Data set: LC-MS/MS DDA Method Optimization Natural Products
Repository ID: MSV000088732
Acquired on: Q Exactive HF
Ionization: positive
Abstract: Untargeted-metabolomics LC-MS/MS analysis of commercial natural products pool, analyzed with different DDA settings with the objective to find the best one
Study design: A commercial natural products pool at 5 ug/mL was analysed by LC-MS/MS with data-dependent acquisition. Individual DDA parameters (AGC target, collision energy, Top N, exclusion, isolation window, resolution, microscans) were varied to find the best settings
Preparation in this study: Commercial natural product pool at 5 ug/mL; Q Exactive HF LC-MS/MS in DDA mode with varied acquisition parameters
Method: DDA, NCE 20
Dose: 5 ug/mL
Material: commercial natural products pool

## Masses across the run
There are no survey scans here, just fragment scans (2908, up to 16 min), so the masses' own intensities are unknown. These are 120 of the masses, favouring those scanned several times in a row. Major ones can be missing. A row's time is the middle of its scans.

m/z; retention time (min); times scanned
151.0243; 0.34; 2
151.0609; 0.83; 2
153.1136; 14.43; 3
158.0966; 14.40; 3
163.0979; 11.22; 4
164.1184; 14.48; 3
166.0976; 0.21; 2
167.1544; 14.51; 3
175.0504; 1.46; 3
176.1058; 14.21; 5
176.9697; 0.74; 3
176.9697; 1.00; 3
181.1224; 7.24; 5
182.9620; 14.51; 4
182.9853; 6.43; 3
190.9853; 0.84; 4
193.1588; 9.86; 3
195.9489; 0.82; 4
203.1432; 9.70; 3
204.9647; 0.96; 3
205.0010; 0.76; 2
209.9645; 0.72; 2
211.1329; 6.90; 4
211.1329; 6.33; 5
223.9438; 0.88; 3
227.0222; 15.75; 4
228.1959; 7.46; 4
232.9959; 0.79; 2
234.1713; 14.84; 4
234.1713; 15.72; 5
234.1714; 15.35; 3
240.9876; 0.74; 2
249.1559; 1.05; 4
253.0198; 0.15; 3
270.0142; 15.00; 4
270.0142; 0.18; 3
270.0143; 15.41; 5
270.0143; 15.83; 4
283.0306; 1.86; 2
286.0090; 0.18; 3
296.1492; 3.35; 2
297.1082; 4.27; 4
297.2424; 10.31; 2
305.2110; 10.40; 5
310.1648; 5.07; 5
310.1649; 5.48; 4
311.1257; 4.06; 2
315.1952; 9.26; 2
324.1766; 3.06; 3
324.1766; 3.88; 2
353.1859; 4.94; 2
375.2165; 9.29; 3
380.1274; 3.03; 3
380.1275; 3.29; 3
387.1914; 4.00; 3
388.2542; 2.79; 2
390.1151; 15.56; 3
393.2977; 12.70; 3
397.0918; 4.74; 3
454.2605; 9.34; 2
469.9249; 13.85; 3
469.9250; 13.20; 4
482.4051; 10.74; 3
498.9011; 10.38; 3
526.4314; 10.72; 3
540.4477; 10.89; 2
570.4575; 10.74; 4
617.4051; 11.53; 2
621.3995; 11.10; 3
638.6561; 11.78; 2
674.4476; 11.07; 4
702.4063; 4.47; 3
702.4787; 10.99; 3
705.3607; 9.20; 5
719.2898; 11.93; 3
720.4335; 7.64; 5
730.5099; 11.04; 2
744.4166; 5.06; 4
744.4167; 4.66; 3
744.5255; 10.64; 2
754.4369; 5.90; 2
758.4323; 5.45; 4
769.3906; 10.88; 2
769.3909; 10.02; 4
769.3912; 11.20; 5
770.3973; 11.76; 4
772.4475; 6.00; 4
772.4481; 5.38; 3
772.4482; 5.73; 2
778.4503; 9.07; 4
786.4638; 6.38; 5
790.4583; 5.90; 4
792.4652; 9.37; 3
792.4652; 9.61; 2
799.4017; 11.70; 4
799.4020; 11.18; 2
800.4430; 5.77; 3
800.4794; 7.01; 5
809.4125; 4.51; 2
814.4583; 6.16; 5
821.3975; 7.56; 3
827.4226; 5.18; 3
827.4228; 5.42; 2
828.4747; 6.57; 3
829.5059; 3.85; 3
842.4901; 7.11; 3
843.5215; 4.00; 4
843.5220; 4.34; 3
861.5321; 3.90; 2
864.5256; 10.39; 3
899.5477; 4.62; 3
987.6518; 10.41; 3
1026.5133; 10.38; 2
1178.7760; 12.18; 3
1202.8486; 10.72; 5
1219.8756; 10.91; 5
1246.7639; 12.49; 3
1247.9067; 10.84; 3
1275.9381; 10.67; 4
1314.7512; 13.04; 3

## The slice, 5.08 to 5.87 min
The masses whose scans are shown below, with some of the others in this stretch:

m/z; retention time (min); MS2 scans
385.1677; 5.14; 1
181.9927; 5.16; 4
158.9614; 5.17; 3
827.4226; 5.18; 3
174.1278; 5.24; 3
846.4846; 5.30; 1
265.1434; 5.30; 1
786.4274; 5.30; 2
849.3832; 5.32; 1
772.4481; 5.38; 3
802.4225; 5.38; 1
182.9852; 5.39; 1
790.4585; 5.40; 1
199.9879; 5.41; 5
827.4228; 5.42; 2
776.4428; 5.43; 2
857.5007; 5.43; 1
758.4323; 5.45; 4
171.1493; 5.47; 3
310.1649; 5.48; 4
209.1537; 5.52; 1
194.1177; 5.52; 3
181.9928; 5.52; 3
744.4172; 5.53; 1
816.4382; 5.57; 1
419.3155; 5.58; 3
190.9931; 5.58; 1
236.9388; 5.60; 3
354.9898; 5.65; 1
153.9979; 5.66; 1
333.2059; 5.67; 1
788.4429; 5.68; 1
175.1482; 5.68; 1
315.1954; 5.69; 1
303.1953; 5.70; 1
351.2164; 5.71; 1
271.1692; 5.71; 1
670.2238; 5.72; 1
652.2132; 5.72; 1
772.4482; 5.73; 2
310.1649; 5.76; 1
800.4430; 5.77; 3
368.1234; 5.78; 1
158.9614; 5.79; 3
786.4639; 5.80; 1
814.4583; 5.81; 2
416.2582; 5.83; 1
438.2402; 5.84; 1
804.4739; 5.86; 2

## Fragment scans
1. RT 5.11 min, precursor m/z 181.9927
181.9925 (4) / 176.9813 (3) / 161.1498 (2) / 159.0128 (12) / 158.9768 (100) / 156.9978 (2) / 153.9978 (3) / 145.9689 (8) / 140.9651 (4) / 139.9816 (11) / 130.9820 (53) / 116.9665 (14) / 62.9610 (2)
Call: Reads as inorganic or metal-containing ion. Confidence 0.80.

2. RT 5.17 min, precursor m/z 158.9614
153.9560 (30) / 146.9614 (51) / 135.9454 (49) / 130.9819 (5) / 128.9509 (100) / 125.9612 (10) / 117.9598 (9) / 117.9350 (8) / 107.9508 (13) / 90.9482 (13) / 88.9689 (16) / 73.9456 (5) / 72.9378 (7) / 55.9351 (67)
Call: Reads as salt cluster ion. Confidence 0.80.

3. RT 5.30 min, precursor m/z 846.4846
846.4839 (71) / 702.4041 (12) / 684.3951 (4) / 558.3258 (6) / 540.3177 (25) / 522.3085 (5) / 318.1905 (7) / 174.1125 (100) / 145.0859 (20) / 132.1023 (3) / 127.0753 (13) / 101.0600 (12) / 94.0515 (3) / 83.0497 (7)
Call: Tentatively COC1C(O)CC(=O)OC(C)CC=CC=CC(OC2CC(C)(O)C(O)C(C)O2)C(C)CC(CC=O)C1OC1OC(C)C(OC2CC(C)(O)C(O)C(C)O2)C(N(C)C)C1O (C42H71NO16, [M+H]+). Confidence 0.51.
Peak assignments: 83.0497 C5H7O+; 101.0600 C5H9O2+; 127.0753 C7H11O2+; 145.0859 C7H13O3+; 174.1125 C8H16NO3+; 540.3177 C28H46NO9+; 684.3951 C35H58NO12+; 846.4839 C42H72NO16+ precursor
Candidates for C42H71NO16 [M+H]+, with the chance of each: COC1C(O)CC(=O)OC(C)CC=CC=CC(OC2CC(C)(O)C(O)C(C)O2)C(C)CC(CC=O)C1OC1OC(C)C(OC2CC(C)(O)C(O)C(C)O2)C(N(C)C)C1O (51%); none of these (49%)

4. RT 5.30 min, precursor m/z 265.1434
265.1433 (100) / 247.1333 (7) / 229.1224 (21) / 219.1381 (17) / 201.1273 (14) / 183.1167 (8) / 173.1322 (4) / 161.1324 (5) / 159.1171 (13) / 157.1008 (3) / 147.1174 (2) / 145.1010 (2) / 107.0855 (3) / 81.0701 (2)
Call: Ion formula C15H21O4+; adduct and structure open. Confidence 1.00. Likely class: Prenol lipids.
Peak assignments: 81.0701 C6H9+; 107.0855 C8H11+; 145.1010 C11H13+; 147.1174 C11H15+; 157.1008 C12H13+; 159.1171 C12H15+; 161.1324 C12H17+; 173.1322 C13H17+ (loss of C2H4O4); 183.1167 C14H15+; 201.1273 C14H17O+ (loss of CH2O2 + H2O); 219.1381 C14H19O2+ (loss of CH2O2); 229.1224 C15H17O2+ (loss of 2 H2O); 247.1333 C15H19O3+ (loss of H2O); 265.1433 C15H21O4+ precursor

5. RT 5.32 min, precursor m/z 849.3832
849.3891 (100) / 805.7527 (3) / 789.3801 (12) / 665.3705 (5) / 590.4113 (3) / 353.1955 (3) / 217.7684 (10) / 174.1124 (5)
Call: Best ion formula, uncertain: C46H58KN4O9+. This scan alone may not settle the call.

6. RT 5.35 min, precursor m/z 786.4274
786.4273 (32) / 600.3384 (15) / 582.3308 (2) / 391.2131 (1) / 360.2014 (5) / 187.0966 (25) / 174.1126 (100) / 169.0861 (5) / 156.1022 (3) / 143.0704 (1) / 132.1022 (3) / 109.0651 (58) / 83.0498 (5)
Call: Ion C39H64NO15+, likely [M+H]+ of C39H63NO15; structure open. Confidence 0.99. Likely class: Carboxylic acids and derivatives.
Peak assignments: 83.0498 C5H7O+; 109.0651 C7H9O+; 169.0861 C9H13O3+; 174.1126 C8H16NO3+; 187.0966 C9H15O4+; 360.2014 C17H30NO7+; 600.3384 C30H50NO11+; 786.4273 C39H64NO15+ precursor

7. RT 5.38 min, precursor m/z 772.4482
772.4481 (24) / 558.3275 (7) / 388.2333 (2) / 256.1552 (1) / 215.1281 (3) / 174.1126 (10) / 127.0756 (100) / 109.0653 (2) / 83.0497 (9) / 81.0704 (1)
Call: Ion C39H66NO14+, likely [M+H]+ of C39H65NO14; structure open. Confidence 0.95.
Peak assignments: 83.0497 C5H7O+; 127.0756 C7H11O2+; 174.1126 C8H16NO3+; 558.3275 C28H48NO10+; 772.4481 C39H66NO14+ precursor
Candidates for C39H65NO14 [M+H]+, with the chance of each: Leucomycin A5, CCCC(=O)OC1C(C)OC(OC2C(C)OC(OC3C(CC=O)CC(C)C(O)C=CC=CCC(C)OC(=O)CC(O)C3OC)C(O)C2N(C)C)CC1(C)O (27%); CCCC(=O)OC1(C)CC(OC2C(C)OC(OC3C(CC=O)CC(C)C(O)C=CC=CCC(C)OC(=O)CC(O)C3OC)C(O)C2N(C)C)OC(C)C1O (12%); CCC(=O)OC1CC(=O)OC(C)CC=CC=CC(O)C(C)CC(CC=O)C(OC2OC(C)C(OC3CC(C)(OC)C(O)C(C)O3)C(N(C)C)C2O)C1OC (4%); none of these (57%)

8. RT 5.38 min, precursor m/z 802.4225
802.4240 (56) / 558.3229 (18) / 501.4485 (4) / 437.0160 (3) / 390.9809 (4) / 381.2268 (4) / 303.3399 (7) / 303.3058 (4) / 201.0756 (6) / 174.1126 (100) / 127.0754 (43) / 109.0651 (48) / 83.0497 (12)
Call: Ion C39H64NO16+, likely [M+H]+ of C39H63NO16; structure open. Confidence 0.96.
Peak assignments: 83.0497 C5H7O+; 109.0651 C7H9O+; 127.0754 C7H11O2+; 174.1126 C8H16NO3+; 201.0756 C9H13O5+; 802.4240 C39H64NO16+ precursor
Candidates for C39H63NO16 [M+H]+, with the chance of each: COC1C(OC(C)=O)CC(=O)OC(C)CC(O)CC=CC(=O)C(C)CC(CC=O)C1OC1OC(C)C(OC2CC(C)(O)C(OC(C)=O)C(C)O2)C(N(C)C)C1O (5%); COC1C(O)CC(=O)OC(C)CC=CC=CC(O)C(C)CC(CC=O)C1OC1OC(C)C(OC2CC(C)(O)C(OC(=O)CCC(=O)O)C(C)O2)C(N(C)C)C1O (in silico) (4%); Maridomycin VI, COC1C(OC(C)=O)CC(=O)OC(C)CC2OC2C=CC(O)C(C)CC(CC=O)C1OC1OC(C)C(OC2CC(C)(O)C(OC(C)=O)C(C)O2)C(N(C)C)C1O (4%); none of these (87%)

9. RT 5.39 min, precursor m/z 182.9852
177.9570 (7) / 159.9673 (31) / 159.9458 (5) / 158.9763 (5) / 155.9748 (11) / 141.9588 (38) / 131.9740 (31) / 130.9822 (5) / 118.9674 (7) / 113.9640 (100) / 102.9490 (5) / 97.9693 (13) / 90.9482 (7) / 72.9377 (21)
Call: Reads as inorganic or metal-containing ion. Confidence 0.80.

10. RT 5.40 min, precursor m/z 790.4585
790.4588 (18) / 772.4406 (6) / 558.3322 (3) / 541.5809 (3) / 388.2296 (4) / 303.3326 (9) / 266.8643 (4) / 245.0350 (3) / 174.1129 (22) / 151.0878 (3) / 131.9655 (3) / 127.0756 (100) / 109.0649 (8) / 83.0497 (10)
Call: Ion C39H68NO15+, likely [M+H]+ of C39H67NO15; structure open. Confidence 0.81.
Peak assignments: 83.0497 C5H7O+; 109.0649 C7H9O+; 127.0756 C7H11O2+; 174.1129 C8H16NO3+; 790.4588 C39H68NO15+ precursor

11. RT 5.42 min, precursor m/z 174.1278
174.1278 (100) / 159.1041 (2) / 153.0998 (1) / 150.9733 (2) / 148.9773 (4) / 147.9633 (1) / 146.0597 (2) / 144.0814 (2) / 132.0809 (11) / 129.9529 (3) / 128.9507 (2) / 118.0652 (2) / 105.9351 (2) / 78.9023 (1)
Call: Ion formula C12H16N+; adduct and structure open. This scan alone may not settle the call.

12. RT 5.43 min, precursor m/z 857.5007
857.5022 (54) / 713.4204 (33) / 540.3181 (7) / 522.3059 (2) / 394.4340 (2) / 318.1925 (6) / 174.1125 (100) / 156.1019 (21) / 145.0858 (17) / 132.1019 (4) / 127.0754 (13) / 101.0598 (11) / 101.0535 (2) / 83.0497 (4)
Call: Ion C43H73N2O15+, likely [M+H]+ of C43H72N2O15; structure open. Confidence 0.91.
Peak assignments: 101.0598 C5H9O2+; 127.0754 C7H11O2+; 132.1019 C6H14NO2+; 145.0858 C7H13O3+; 156.1019 C8H14NO2+; 174.1125 C8H16NO3+; 540.3181 C28H46NO9+; 857.5022 C43H73N2O15+ precursor

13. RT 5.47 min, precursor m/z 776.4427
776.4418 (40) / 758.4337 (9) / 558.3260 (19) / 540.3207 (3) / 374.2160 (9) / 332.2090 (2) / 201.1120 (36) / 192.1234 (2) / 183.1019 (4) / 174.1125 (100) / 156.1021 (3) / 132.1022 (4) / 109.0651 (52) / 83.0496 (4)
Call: Ion C38H66NO15+, likely [M+H]+ of C38H65NO15; structure open. Confidence 0.93.
Peak assignments: 109.0651 C7H9O+; 132.1022 C6H14NO2+; 174.1125 C8H16NO3+; 183.1019 C10H15O3+; 201.1120 C10H17O4+; 758.4337 C38H64NO14+ (loss of H2O); 776.4418 C38H66NO15+ precursor

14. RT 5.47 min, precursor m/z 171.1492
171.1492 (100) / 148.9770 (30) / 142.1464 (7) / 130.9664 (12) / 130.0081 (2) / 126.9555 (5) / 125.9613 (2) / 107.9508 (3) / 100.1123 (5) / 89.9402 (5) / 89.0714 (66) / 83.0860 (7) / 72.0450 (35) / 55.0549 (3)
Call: Tentatively 3-Cyclohexyl-1,1-dimethylurea, CN(C)C(=O)NC1CCCCC1 (C9H18N2O, [M+H]+). Confidence 0.58.
Peak assignments: 55.0549 C4H7+; 72.0450 C3H6NO+ (loss of C6H13N); 83.0860 C6H11+ (loss of C3H8N2O); 89.0714 C3H9N2O+ (loss of C6H10); 100.1123 C6H14N+ (loss of C3H5NO); 171.1492 C9H19N2O+ precursor
Candidates for C9H18N2O [M+H]+, with the chance of each: 3-Cyclohexyl-1,1-dimethylurea, CN(C)C(=O)NC1CCCCC1 (58%); none of these (42%)

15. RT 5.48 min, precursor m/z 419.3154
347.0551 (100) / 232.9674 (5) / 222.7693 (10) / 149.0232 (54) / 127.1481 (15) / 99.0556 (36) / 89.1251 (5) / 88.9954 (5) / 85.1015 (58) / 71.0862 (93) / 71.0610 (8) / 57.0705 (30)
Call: Ion C26H43O4+, likely [M+H]+ of C26H42O4; structure open. Confidence 0.92.
Peak assignments: 57.0705 C4H9+; 71.0862 C5H11+; 85.1015 C6H13+; 127.1481 C9H19+; 149.0232 C8H5O3+

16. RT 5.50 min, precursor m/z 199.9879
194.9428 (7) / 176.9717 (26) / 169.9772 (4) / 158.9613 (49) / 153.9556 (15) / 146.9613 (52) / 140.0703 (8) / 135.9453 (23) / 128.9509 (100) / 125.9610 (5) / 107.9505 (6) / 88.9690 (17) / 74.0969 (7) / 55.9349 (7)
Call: Reads as inorganic or metal-containing ion. Confidence 0.80.

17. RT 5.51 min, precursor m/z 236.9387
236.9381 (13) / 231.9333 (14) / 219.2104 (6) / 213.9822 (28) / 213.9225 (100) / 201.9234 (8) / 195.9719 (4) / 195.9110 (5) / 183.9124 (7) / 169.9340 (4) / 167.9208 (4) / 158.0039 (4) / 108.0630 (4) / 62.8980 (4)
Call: Reads as inorganic or metal-containing ion. Confidence 0.80.

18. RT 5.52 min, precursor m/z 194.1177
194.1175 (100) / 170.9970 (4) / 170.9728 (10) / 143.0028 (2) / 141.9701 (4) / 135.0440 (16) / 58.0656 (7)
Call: Ion C11H16NO2+, likely [M+H]+ of C11H15NO2; structure open. This scan alone may not settle the call. Confidence 0.89.
Peak assignments: 58.0656 C3H8N+; 135.0440 C8H7O2+ (loss of C3H9N); 194.1175 C11H16NO2+ precursor
Candidates for C11H15NO2 [M+H]+, with the chance of each: 1,3-Benzodioxolylbutanamine, CCC(N)Cc1ccc2c(c1)OCO2 (7%); CNC(C)Cc1cccc(C(=O)O)c1 (in silico) (3%); none of these (90%)

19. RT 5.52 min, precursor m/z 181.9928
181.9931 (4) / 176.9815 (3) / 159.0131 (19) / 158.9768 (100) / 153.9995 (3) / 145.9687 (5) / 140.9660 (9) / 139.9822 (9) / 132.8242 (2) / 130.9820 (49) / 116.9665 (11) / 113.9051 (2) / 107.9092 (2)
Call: Reads as inorganic or metal-containing ion. Confidence 0.80.

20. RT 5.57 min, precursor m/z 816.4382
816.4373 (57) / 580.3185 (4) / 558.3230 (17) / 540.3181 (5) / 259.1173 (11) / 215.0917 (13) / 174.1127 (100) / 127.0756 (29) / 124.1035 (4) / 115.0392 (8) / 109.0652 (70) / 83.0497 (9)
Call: Ion C40H66NO16+, likely [M+H]+ of C40H65NO16; structure open. Confidence 0.95.
Peak assignments: 83.0497 C5H7O+; 109.0652 C7H9O+; 115.0392 C5H7O3+; 127.0756 C7H11O2+; 174.1127 C8H16NO3+; 215.0917 C10H15O5+; 259.1173 C12H19O6+; 540.3181 C28H46NO9+; 816.4373 C40H66NO16+ precursor
Candidates for C40H65NO16 [M+H]+, with the chance of each: COC1C(O)CC(=O)OC(C)CC=CC=CC(O)C(C)CC(CC=O)C1OC1OC(C)C(OC2CC(C)(O)C(OC(=O)CC(C)C(=O)O)C(C)O2)C(N(C)C)C1O (in silico) (7%); Maridomycin V, CCC(=O)OC1CC(=O)OC(C)CC2OC2C=CC(O)C(C)CC(CC=O)C(OC2OC(C)C(OC3CC(C)(O)C(OC(C)=O)C(C)O3)C(N(C)C)C2O)C1OC (5%); Maridomycin IV, CCC(=O)OC1C(C)OC(OC2C(C)OC(OC3C(CC=O)CC(C)C(O)C=CC4OC4CC(C)OC(=O)CC(OC(C)=O)C3OC)C(O)C2N(C)C)CC1(C)O (5%); none of these (83%)

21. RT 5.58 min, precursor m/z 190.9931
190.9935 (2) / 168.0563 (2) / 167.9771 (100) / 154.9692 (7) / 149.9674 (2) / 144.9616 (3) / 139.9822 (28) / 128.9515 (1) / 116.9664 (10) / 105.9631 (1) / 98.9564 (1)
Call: Reads as inorganic or metal-containing ion. Confidence 0.80.

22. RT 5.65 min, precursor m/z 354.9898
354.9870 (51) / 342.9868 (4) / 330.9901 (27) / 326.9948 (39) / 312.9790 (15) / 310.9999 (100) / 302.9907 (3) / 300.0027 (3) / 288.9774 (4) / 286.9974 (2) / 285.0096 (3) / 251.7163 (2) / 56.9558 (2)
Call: Precursor loses CO to 326.9948, C2H2O to 312.9790, CO2 to 310.9999. Tentative formulas, best first: C9H11N2O9S2+, score 0.25.

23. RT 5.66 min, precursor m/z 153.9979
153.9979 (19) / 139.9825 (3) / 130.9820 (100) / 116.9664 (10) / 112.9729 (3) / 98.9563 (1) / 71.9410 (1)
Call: Reads as inorganic or metal-containing ion. Confidence 0.80.

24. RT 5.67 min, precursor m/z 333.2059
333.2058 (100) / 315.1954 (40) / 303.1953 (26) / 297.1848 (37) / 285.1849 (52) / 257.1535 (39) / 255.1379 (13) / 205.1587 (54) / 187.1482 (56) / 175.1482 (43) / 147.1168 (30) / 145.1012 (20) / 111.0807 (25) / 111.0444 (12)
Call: Ion formula C20H29O4+; adduct and structure open. Confidence 1.00.
Peak assignments: 111.0444 C6H7O2+; 111.0807 C7H11O+; 145.1012 C11H13+; 147.1168 C11H15+; 175.1482 C13H19+; 187.1482 C14H19+; 205.1587 C14H21O+; 255.1379 C17H19O2+; 257.1535 C17H21O2+ (loss of C3H8O2); 285.1849 C19H25O2+ (loss of CH4O2); 297.1848 C20H25O2+ (loss of 2 H2O); 303.1953 C19H27O3+ (loss of CH2O); 315.1954 C20H27O3+ (loss of H2O); 333.2058 C20H29O4+ precursor

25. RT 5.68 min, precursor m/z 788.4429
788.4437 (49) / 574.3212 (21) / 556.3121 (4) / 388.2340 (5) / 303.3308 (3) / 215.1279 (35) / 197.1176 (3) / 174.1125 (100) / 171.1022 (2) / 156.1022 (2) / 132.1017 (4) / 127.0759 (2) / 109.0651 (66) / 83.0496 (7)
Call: [M+H]+ of C39H65NO15; a weak lead is CCCC(=O)OC1C(C)OC(OC2C(C)OC(OC3C(CC=O)CC(C)C(O)C=CCC(C)OC(=O)CC(OC(C)=O)C3OC)C(O)C2N(C)C)CC1(C)O or something close to it. Confidence 0.51.
Peak assignments: 83.0496 C5H7O+; 109.0651 C7H9O+; 132.1017 C6H14NO2+; 174.1125 C8H16NO3+; 215.1279 C11H19O4+; 388.2340 C19H34NO7+; 574.3212 C28H48NO11+; 788.4437 C39H66NO15+ precursor

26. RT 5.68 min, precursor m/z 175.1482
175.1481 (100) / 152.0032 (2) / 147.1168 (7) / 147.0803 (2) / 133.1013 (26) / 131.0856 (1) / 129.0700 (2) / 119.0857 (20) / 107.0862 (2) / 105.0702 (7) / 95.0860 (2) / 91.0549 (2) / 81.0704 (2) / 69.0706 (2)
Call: Ion formula C13H19+; adduct and structure open. Confidence 1.00.
Peak assignments: 69.0706 C5H9+; 81.0704 C6H9+ (loss of C7H10); 91.0549 C7H7+ (loss of C6H12); 95.0860 C7H11+ (loss of C6H8); 105.0702 C8H9+ (loss of C5H10); 107.0862 C8H11+ (loss of C5H8); 119.0857 C9H11+ (loss of C4H8); 131.0856 C10H11+ (loss of C3H8); 133.1013 C10H13+ (loss of C3H6); 147.1168 C11H15+ (loss of C2H4); 175.1481 C13H19+ precursor
Candidates for C13H20O [M+H-H2O]+, with the chance of each: 2,5,5-trimethyl-1,3,6,7-tetrahydronaphthalen-2-ol, CC1(O)CC=C2C(=CCCC2(C)C)C1 (12%); CC1=CC2=CC(O)CC(C)(C)C2CC1 (in silico) (3%); none of these (85%)

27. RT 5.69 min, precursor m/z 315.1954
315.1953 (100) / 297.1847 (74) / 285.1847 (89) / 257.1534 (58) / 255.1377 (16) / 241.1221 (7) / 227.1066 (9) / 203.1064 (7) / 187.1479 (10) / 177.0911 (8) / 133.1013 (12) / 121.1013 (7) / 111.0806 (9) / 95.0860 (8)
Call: Ion formula C20H27O3+; adduct and structure open. Confidence 1.00. Likely class: Prenol lipids.
Peak assignments: 95.0860 C7H11+; 111.0806 C7H11O+; 121.1013 C9H13+; 133.1013 C10H13+; 177.0911 C11H13O2+; 187.1479 C14H19+; 203.1064 C13H15O2+; 227.1066 C15H15O2+ (loss of C5H12O); 241.1221 C16H17O2+ (loss of C4H10O); 255.1377 C17H19O2+ (loss of C3H8O); 257.1534 C17H21O2+ (loss of C3H6O); 285.1847 C19H25O2+ (loss of CH2O); 297.1847 C20H25O2+ (loss of H2O); 315.1953 C20H27O3+ precursor

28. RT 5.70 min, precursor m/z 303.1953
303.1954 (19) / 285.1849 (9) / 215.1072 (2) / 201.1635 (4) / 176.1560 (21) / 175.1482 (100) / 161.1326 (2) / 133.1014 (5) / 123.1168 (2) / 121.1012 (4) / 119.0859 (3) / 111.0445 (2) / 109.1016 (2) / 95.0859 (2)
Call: Ion formula C19H27O3+; adduct and structure open. Confidence 1.00.
Peak assignments: 121.1012 C9H13+; 133.1014 C10H13+; 175.1482 C13H19+; 176.1560 C13H20+•; 201.1635 C15H21+; 285.1849 C19H25O2+ (loss of H2O); 303.1954 C19H27O3+ precursor

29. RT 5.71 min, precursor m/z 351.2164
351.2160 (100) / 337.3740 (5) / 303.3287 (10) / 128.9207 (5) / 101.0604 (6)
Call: Best ion formula, uncertain: C20H31O5+.

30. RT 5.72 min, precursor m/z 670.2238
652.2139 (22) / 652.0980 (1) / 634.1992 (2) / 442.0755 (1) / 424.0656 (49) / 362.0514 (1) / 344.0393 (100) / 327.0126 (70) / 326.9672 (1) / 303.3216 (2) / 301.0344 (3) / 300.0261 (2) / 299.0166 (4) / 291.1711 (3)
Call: Ion C32H41BrN5O6+, likely [M+H]+ of C32H40BrN5O6; structure open. Confidence 0.96.
Peak assignments: 327.0126 C16H12BrN2O+; 344.0393 C16H15BrN3O+; 424.0656 C21H19BrN3O2+; 652.2139 C32H39BrN5O5+ (loss of H2O)
Candidates for C32H40BrN5O6 [M+H]+, with the chance of each: CC(C)CC1C(=O)N2CCCC2C2(O)OC(NC(=O)C3(O)C=C4c5cccc6[nH]c(Br)c(c56)CC4N(C)C3)(C(C)C)C(=O)N12 (17%); CC(C)CC1C(=O)N2CCCC2C2(O)OC(NC(=O)C3C=C4c5cccc6[nH]c(Br)c(c56)CC4[N+](C)([O-])C3)(C(C)C)C(=O)N12 (5%); CCC(C)C1C(=O)N2CCCC2C2(O)OC(NC(=O)C3(O)C=C4c5cccc6[nH]c(Br)c(c56)CC4N(C)C3)(C(C)C)C(=O)N12 (in silico) (4%); none of these (74%)

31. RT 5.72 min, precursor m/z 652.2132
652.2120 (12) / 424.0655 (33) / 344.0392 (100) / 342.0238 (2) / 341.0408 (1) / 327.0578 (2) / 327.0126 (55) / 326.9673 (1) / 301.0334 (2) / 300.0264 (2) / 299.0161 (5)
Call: Comes out with scan 30, and the two masses fit one molecule, C32H40BrN5O6, as [M+H]+ there and [M+H-H2O]+ here. That would make the ion C32H39BrN5O5+.
Peak assignments: 327.0126 C16H12BrN2O+; 344.0392 C16H15BrN3O+; 424.0655 C21H19BrN3O2+; 652.2120 C32H39BrN5O5+ precursor
Candidates for C32H38BrN5O5 [M+H]+, with the chance of each: CC(C)CC1C(=O)N2CCCC2C2(O)OC(NC(=O)C3=CN(C)C4Cc5c(Br)[nH]c6cccc(c56)C4=C3)(C(C)C)C(=O)N12 (in silico) (7%); CCC(C)C1C(=O)N2CCCC2C2(O)OC(NC(=O)C3=CN(C)C4Cc5c(Br)[nH]c6cccc(c56)C4=C3)(C(C)C)C(=O)N12 (in silico) (3%); none of these (90%)

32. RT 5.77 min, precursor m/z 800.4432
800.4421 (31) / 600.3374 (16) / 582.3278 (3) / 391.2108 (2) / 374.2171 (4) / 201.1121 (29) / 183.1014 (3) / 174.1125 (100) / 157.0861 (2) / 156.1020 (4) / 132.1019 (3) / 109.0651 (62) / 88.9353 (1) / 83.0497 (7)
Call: Ion C40H66NO15+, likely [M+H]+ of C40H65NO15; structure open. Confidence 0.97. Likely class: Carboxylic acids and derivatives.
Peak assignments: 83.0497 C5H7O+; 109.0651 C7H9O+; 174.1125 C8H16NO3+; 201.1121 C10H17O4+; 374.2171 C18H32NO7+; 600.3374 C30H50NO11+; 800.4421 C40H66NO15+ precursor

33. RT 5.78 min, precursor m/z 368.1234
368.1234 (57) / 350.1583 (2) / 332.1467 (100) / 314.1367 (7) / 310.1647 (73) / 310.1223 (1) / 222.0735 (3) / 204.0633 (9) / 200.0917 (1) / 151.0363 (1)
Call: Ion C16H24ClNNaO5+, likely [M+Na]+ of C16H24ClNO5; structure open. Confidence 0.75.
Peak assignments: 204.0633 C9H11NNaO3+; 310.1647 C16H24NO5+ (loss of ClNa); 332.1467 C16H23NNaO5+ (loss of HCl); 368.1234 C16H24ClNNaO5+ precursor
Candidates for C16H24ClNO5 [M+Na]+, with the chance of each: COC(=O)C1(C(O)C2C=CCCC2)NC(=O)C(CCCl)C1(C)O (23%); none of these (77%)

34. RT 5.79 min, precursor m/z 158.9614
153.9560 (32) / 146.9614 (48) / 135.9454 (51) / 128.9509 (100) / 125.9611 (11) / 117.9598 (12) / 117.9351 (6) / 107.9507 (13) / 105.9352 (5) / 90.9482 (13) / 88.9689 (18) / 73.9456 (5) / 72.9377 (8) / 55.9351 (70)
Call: Reads as salt cluster ion. Confidence 0.80.

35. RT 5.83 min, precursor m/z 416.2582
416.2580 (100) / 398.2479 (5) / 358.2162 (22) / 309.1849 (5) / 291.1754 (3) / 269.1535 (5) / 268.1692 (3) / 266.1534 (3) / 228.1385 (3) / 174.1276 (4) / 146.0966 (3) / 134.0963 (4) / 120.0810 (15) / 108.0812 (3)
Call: Ion formula C28H34NO2+; adduct and structure open. Confidence 1.00. Likely class: Steroids and steroid derivatives.
Peak assignments: 108.0812 C7H10N+; 120.0810 C8H10N+; 134.0963 C9H12N+; 146.0966 C10H12N+; 174.1276 C12H16N+; 228.1385 C15H18NO+; 266.1534 C18H20NO+; 268.1692 C18H22NO+; 269.1535 C18H21O2+; 291.1754 C21H23O+; 309.1849 C21H25O2+; 358.2162 C25H28NO+ (loss of C3H6O); 398.2479 C28H32NO+ (loss of H2O); 416.2580 C28H34NO2+ precursor

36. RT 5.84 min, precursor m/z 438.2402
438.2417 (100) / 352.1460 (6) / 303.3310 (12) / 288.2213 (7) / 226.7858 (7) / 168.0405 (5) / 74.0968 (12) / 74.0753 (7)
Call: Ion formula C28H33NNaO2+; adduct and structure open. Another ion of the same compound would help confirm this.

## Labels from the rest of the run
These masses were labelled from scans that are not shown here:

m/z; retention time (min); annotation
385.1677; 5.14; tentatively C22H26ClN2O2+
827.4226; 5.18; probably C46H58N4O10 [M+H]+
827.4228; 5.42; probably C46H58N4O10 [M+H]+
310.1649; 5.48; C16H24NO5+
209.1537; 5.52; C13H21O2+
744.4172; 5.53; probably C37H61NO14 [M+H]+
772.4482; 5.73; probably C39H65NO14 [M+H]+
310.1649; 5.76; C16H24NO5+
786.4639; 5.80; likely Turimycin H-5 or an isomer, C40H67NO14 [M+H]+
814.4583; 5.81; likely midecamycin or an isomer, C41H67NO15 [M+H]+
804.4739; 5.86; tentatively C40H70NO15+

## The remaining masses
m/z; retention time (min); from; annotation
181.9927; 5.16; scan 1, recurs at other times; probably an inorganic or metal-containing ion (perhaps background, or a peak's tail)
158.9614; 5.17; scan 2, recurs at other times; probably a salt cluster ion (perhaps background, or a peak's tail)
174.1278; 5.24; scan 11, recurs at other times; probably C12H16N+ (perhaps background, or a peak's tail)
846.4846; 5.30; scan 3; tentatively COC1C(O)CC(=O)OC(C)CC=CC=CC(OC2CC(C)(O)C(O)C(C)O2)C(C)CC(CC=O)C1OC1OC(C)C(OC2CC(C)(O)C(O)C(C)O2)C(N(C)C)C1O, C42H71NO16 [M+H]+
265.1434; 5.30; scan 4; C15H21O4+
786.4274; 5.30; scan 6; probably C39H63NO15 [M+H]+
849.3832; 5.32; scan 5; tentatively C46H58KN4O9+
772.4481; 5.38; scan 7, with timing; probably [M+H-H2O]+ of the molecule that gives 790.4585 (C39H67NO15)
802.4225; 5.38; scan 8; probably C39H63NO16 [M+H]+
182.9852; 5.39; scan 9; probably an inorganic or metal-containing ion
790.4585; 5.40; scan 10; probably C39H67NO15 [M+H]+
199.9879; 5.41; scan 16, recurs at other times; probably an inorganic or metal-containing ion (perhaps background, or a peak's tail)
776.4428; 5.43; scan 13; probably C38H65NO15 [M+H]+
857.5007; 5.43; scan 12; probably C43H72N2O15 [M+H]+
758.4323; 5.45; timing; probably [M+H-H2O]+ of the molecule that gives 776.4428 (C38H65NO15)
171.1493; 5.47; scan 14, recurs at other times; tentatively 3-Cyclohexyl-1,1-dimethylurea, C9H18N2O [M+H]+ (perhaps background, or a peak's tail)
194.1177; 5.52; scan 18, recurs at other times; probably C11H15NO2 [M+H]+ (perhaps background, or a peak's tail)
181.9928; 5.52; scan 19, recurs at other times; probably an inorganic or metal-containing ion (perhaps background, or a peak's tail)
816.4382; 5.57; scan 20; probably C40H65NO16 [M+H]+
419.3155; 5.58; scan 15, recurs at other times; probably C26H42O4 [M+H]+ (perhaps background, or a peak's tail)
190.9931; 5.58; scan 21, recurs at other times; probably an inorganic or metal-containing ion (perhaps background, or a peak's tail)
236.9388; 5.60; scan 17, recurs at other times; probably an inorganic or metal-containing ion (perhaps background, or a peak's tail)
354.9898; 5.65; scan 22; unlabelled
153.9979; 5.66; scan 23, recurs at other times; probably an inorganic or metal-containing ion (perhaps background, or a peak's tail)
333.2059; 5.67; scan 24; C20H29O4+
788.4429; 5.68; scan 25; tentatively CCCC(=O)OC1C(C)OC(OC2C(C)OC(OC3C(CC=O)CC(C)C(O)C=CCC(C)OC(=O)CC(OC(C)=O)C3OC)C(O)C2N(C)C)CC1(C)O or an isomer, C39H65NO15 [M+H]+
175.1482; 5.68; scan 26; C13H19+
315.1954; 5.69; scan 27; C20H27O3+
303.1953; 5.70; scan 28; C19H27O3+
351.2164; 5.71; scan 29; tentatively C20H31O5+
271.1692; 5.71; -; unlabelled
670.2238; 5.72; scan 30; probably C32H40BrN5O6 [M+H]+
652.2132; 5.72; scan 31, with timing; probably [M+H-H2O]+ of the molecule that gives 670.2238 (C32H40BrN5O6)
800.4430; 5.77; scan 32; probably C40H65NO15 [M+H]+
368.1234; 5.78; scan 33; probably C16H24ClNO5 [M+Na]+
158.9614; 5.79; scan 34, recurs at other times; probably a salt cluster ion (perhaps background, or a peak's tail)
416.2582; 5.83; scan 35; C28H34NO2+
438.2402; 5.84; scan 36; probably C28H33NNaO2+

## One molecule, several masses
- At 5.40 min, 2 masses probably come from one molecule, C39H67NO15: 790.4585 [M+H]+ and 772.4481 [M+H-H2O]+.
- At 5.43 min, 2 masses probably come from one molecule, C38H65NO15: 776.4428 [M+H]+ and 758.4323 [M+H-H2O]+.
- At 5.72 min, 2 masses probably come from one molecule, C32H40BrN5O6: 670.2238 [M+H]+ and 652.2132 [M+H-H2O]+.